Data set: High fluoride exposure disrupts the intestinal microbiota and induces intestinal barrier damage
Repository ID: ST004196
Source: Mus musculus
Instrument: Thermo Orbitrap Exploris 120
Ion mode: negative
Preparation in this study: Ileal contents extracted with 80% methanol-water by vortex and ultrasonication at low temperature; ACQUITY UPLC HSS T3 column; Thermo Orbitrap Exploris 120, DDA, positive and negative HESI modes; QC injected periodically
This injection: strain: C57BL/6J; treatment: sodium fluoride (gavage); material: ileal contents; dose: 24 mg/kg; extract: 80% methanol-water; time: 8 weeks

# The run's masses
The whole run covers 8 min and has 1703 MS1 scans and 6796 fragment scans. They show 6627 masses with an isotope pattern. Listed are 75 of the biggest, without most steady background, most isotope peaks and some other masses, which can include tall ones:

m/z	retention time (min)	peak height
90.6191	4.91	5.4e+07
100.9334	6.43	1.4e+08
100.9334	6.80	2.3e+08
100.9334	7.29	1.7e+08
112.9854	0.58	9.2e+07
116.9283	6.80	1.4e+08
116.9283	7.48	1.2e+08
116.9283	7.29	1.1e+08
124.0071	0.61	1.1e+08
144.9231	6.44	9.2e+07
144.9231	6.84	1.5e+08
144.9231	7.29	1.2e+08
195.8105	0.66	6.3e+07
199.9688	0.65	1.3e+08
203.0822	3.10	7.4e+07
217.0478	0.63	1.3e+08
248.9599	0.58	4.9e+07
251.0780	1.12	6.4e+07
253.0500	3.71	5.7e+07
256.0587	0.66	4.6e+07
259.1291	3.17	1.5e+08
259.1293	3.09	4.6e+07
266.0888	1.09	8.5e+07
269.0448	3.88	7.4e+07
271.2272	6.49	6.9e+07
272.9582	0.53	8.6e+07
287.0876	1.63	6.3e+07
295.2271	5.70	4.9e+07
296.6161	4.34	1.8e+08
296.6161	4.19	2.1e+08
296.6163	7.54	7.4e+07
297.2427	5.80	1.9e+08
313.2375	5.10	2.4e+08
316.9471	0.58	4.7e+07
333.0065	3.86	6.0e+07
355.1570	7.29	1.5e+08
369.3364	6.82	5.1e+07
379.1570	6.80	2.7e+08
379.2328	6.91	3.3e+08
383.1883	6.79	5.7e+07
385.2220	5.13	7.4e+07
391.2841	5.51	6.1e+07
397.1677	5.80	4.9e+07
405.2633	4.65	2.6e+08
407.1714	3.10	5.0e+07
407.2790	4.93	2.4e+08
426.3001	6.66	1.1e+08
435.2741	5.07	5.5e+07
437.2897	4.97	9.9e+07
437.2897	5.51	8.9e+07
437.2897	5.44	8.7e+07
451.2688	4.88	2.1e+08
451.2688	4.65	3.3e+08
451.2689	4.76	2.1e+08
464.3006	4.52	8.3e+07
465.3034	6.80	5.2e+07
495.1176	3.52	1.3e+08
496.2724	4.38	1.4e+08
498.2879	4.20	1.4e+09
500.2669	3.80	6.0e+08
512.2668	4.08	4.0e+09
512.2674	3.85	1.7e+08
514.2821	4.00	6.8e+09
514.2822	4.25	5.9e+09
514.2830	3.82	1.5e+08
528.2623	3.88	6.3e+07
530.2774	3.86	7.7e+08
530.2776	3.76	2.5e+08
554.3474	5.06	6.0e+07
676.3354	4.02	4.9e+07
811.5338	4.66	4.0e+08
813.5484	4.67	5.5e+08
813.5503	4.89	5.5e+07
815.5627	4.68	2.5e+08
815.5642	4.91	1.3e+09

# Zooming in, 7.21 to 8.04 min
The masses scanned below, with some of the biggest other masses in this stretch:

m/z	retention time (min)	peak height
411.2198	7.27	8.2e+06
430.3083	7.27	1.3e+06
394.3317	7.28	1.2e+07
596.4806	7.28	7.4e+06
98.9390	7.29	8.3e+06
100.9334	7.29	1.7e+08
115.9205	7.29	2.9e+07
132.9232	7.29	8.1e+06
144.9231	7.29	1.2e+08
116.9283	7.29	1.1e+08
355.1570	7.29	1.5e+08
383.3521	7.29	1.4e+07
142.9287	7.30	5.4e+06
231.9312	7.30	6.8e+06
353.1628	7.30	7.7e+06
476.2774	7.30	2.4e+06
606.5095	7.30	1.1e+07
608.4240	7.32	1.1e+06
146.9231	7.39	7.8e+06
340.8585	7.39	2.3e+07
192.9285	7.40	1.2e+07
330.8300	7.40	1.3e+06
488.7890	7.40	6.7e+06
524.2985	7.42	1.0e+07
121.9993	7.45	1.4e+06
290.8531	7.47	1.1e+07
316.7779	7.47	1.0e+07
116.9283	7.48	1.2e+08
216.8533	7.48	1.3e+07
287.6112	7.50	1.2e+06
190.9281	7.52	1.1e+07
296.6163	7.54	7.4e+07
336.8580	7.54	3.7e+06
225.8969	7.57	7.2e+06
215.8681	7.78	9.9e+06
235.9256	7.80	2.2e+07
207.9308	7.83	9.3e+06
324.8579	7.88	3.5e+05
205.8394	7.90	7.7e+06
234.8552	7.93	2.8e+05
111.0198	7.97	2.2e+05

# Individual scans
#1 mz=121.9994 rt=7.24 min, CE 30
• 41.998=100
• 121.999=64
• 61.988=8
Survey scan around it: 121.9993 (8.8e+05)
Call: Best ion formula, uncertain: C4N3O2-.

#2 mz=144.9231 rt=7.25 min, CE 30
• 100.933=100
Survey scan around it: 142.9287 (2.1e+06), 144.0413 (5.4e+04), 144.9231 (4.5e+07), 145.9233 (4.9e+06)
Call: Reads as inorganic or metal-containing ion. This scan alone may not settle the call.

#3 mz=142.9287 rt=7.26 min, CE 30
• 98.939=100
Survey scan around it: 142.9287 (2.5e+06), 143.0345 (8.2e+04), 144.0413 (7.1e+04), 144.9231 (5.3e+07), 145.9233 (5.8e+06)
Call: Reads as inorganic or metal-containing ion. This scan alone may not settle the call.

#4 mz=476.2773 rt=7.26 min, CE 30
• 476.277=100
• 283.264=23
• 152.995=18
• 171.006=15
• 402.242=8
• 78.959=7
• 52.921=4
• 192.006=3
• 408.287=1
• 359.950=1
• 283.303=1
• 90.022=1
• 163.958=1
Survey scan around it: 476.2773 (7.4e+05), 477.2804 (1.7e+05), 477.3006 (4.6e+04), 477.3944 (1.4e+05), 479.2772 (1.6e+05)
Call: Best ion formula, uncertain: C23H43NO7P-. Likely class: Glycerophospholipids.
Peaks: m/z 78.959 O3P-; m/z 152.995 C3H6O5P-; m/z 171.006 C3H8O6P-; m/z 192.006 C5H7NO5P-; m/z 283.264 C18H35O2-; m/z 476.277 precursor

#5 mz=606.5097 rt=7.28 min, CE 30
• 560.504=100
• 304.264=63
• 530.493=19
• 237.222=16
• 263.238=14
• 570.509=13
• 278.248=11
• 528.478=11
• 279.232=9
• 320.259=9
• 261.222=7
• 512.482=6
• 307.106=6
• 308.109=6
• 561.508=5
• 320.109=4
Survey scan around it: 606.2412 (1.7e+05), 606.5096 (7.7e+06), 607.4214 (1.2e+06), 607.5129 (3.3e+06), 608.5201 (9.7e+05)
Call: Ion formula C37H68NO5-; adduct and structure open. Likely class: Sphingolipids.
Peaks: m/z 237.222 C16H29O-; m/z 261.222 C18H29O-; m/z 263.238 C18H31O-; m/z 278.248 C18H32NO-; m/z 279.232 C18H31O2-; m/z 304.264 C20H34NO-; m/z 320.259 C20H34NO2-; m/z 512.482 C35H62NO- loss of C2H6O4; m/z 528.478 C35H62NO2- loss of C2H6O3; m/z 530.493 C35H64NO2- loss of C2H4O3; m/z 560.504 C36H66NO3- loss of CH2O2

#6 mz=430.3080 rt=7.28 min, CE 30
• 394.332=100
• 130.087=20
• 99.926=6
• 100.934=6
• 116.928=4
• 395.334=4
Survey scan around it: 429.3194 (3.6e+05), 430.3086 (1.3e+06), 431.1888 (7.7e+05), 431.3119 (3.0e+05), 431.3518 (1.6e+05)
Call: Likely formula C24H45NO3 ([M+Cl]-, ion C24H45ClNO3-). Another ion of the same compound would help confirm this.
Peaks: m/z 130.087 C6H12NO2-; m/z 394.332 C24H44NO3- loss of HCl

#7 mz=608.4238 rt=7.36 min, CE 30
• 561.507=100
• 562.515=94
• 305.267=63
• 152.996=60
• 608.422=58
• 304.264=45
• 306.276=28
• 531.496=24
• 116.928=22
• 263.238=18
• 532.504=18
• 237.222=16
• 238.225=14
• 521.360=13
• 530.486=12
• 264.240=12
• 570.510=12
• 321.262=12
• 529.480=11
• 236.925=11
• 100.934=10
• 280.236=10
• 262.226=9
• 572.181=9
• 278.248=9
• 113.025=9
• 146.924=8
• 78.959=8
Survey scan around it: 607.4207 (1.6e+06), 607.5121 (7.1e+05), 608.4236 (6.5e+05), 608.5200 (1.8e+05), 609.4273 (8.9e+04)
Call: No confident formula. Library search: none.

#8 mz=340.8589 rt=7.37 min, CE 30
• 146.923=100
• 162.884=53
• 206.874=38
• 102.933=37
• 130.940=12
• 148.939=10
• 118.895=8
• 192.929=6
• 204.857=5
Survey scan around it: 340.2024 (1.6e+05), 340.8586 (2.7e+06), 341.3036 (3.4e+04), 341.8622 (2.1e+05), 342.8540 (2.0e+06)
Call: Reads as inorganic or metal-containing ion.

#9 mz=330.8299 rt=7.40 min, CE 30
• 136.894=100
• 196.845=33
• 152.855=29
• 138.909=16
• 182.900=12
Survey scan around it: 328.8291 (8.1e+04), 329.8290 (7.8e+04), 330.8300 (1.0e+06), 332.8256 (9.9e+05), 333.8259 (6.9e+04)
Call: Reads as inorganic or metal-containing ion.

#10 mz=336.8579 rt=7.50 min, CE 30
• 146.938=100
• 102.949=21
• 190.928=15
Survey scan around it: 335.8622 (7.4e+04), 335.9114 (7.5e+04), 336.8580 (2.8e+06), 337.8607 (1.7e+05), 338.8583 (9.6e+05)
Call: Reads as inorganic or metal-containing ion.

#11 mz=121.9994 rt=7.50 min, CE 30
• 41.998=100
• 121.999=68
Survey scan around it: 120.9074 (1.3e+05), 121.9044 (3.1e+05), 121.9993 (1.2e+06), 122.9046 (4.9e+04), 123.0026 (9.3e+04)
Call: Best ion formula, uncertain: C4N3O2-. This scan alone may not settle the call.

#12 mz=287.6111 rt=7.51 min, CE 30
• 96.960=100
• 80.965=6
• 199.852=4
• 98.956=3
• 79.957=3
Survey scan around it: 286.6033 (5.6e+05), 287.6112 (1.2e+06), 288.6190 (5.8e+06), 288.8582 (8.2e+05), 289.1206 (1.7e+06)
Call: Reads as inorganic or metal-containing ion.

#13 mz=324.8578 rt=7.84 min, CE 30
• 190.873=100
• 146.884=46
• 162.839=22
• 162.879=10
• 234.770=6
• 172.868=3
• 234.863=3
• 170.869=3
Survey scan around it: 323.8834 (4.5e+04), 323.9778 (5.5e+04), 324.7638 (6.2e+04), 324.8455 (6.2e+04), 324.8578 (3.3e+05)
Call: Reads as inorganic or metal-containing ion.

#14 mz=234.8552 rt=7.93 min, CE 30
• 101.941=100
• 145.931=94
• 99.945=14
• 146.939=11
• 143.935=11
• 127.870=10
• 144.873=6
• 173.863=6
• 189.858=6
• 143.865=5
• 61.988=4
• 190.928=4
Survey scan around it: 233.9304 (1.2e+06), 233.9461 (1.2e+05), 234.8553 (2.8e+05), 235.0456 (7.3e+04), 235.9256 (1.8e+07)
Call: Reads as inorganic or metal-containing ion.

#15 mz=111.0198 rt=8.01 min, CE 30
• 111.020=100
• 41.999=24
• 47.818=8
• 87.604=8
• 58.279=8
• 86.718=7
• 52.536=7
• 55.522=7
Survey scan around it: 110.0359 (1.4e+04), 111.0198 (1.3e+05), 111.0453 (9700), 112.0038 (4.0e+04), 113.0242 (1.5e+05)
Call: Ion formula C4H3N2O2-; adduct and structure open. This scan alone may not settle the call.

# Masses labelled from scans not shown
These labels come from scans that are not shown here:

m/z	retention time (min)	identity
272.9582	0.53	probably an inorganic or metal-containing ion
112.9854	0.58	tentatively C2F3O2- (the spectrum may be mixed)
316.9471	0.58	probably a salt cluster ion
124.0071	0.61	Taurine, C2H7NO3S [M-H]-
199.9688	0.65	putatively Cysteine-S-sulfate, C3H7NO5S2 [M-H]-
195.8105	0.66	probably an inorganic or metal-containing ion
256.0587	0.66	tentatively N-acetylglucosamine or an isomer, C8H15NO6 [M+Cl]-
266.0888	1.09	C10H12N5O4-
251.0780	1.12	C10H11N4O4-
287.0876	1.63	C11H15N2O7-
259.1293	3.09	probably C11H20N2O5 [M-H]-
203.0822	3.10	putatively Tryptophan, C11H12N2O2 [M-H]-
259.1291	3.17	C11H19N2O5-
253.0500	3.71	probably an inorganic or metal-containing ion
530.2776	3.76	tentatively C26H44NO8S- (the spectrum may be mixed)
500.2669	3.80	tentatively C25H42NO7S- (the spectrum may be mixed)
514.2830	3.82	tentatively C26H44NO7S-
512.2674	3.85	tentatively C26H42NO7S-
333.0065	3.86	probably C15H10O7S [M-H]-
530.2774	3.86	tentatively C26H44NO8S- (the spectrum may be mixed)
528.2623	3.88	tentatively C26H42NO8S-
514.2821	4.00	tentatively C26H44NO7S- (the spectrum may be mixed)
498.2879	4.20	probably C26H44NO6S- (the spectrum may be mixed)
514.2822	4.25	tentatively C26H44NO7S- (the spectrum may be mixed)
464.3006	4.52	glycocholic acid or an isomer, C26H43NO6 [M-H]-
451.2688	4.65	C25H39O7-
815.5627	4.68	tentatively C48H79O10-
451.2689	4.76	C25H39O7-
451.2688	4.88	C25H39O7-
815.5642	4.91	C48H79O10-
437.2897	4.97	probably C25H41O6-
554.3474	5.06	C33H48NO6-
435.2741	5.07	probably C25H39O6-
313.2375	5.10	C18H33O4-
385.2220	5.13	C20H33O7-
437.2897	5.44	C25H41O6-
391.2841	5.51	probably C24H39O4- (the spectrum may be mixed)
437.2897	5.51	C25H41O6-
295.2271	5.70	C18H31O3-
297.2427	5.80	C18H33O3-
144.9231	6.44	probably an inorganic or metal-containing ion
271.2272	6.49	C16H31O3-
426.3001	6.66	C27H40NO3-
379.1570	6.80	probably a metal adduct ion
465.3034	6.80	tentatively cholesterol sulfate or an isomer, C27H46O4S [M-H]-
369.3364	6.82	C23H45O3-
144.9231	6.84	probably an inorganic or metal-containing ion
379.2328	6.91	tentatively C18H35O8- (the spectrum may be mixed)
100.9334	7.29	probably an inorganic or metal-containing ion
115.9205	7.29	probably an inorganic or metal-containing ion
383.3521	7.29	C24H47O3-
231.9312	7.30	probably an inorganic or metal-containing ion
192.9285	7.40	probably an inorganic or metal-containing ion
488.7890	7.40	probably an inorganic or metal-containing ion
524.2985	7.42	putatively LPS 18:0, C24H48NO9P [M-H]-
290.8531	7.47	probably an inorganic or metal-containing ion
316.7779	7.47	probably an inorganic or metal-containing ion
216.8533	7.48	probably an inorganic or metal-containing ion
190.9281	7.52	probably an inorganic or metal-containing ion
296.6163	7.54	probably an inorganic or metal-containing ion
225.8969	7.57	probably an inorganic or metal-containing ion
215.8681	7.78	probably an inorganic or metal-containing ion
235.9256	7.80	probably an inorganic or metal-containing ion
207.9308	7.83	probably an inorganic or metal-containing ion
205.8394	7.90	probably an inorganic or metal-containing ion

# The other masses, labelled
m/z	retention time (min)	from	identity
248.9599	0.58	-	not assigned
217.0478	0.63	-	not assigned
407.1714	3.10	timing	probably [2M-H]- of the molecule that gives 203.0822 (putatively Tryptophan)
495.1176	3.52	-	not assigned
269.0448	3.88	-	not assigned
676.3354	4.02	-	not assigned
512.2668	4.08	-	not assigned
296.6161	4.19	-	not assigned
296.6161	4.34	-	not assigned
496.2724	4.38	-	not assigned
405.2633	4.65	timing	probably [M-H]- of the molecule that gives 451.2688 (C24H38O5)
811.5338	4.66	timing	probably [2M-H]- of the molecule that gives 451.2688 (C24H38O5)
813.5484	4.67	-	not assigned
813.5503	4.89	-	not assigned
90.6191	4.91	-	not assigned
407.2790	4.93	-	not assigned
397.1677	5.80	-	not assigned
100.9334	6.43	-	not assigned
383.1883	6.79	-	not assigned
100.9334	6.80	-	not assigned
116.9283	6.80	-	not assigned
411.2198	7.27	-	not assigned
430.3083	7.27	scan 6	probably C24H45NO3 [M+Cl]-
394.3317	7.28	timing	probably [M-H]- of the molecule that gives 430.3083 (C24H45NO3)
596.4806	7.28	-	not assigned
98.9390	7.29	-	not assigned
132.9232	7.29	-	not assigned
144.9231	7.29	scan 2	probably an inorganic or metal-containing ion
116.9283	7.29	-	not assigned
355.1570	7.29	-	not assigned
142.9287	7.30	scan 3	probably an inorganic or metal-containing ion
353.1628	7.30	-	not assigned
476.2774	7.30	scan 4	tentatively C23H43NO7P-
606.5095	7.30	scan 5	C37H68NO5-
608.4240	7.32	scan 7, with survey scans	probably an isotope peak of 607.4207
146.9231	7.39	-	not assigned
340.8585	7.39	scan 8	probably an inorganic or metal-containing ion
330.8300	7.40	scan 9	probably an inorganic or metal-containing ion
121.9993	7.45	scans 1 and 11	tentatively C4N3O2-
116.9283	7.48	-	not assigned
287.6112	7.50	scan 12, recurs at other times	probably an inorganic or metal-containing ion (perhaps background, or a peak's tail)
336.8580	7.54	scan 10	probably an inorganic or metal-containing ion
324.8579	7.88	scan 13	probably an inorganic or metal-containing ion
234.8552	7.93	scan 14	probably an inorganic or metal-containing ion
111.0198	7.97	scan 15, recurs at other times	probably C4H3N2O2- (perhaps background, or a peak's tail)

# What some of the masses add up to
- At 3.10 min, 2 masses probably come from one molecule, putatively Tryptophan (C11H12N2O2): 203.0822 [M-H]- and 407.1714 [2M-H]-.
- At 4.65 min, 3 masses probably come from one molecule, C24H38O5: 451.2688 [M+HCOO]-, 405.2633 [M-H]- and 811.5338 [2M-H]-.
- At 7.27 min, 2 masses probably come from one molecule, C24H45NO3: 430.3083 [M+Cl]- and 394.3317 [M-H]-.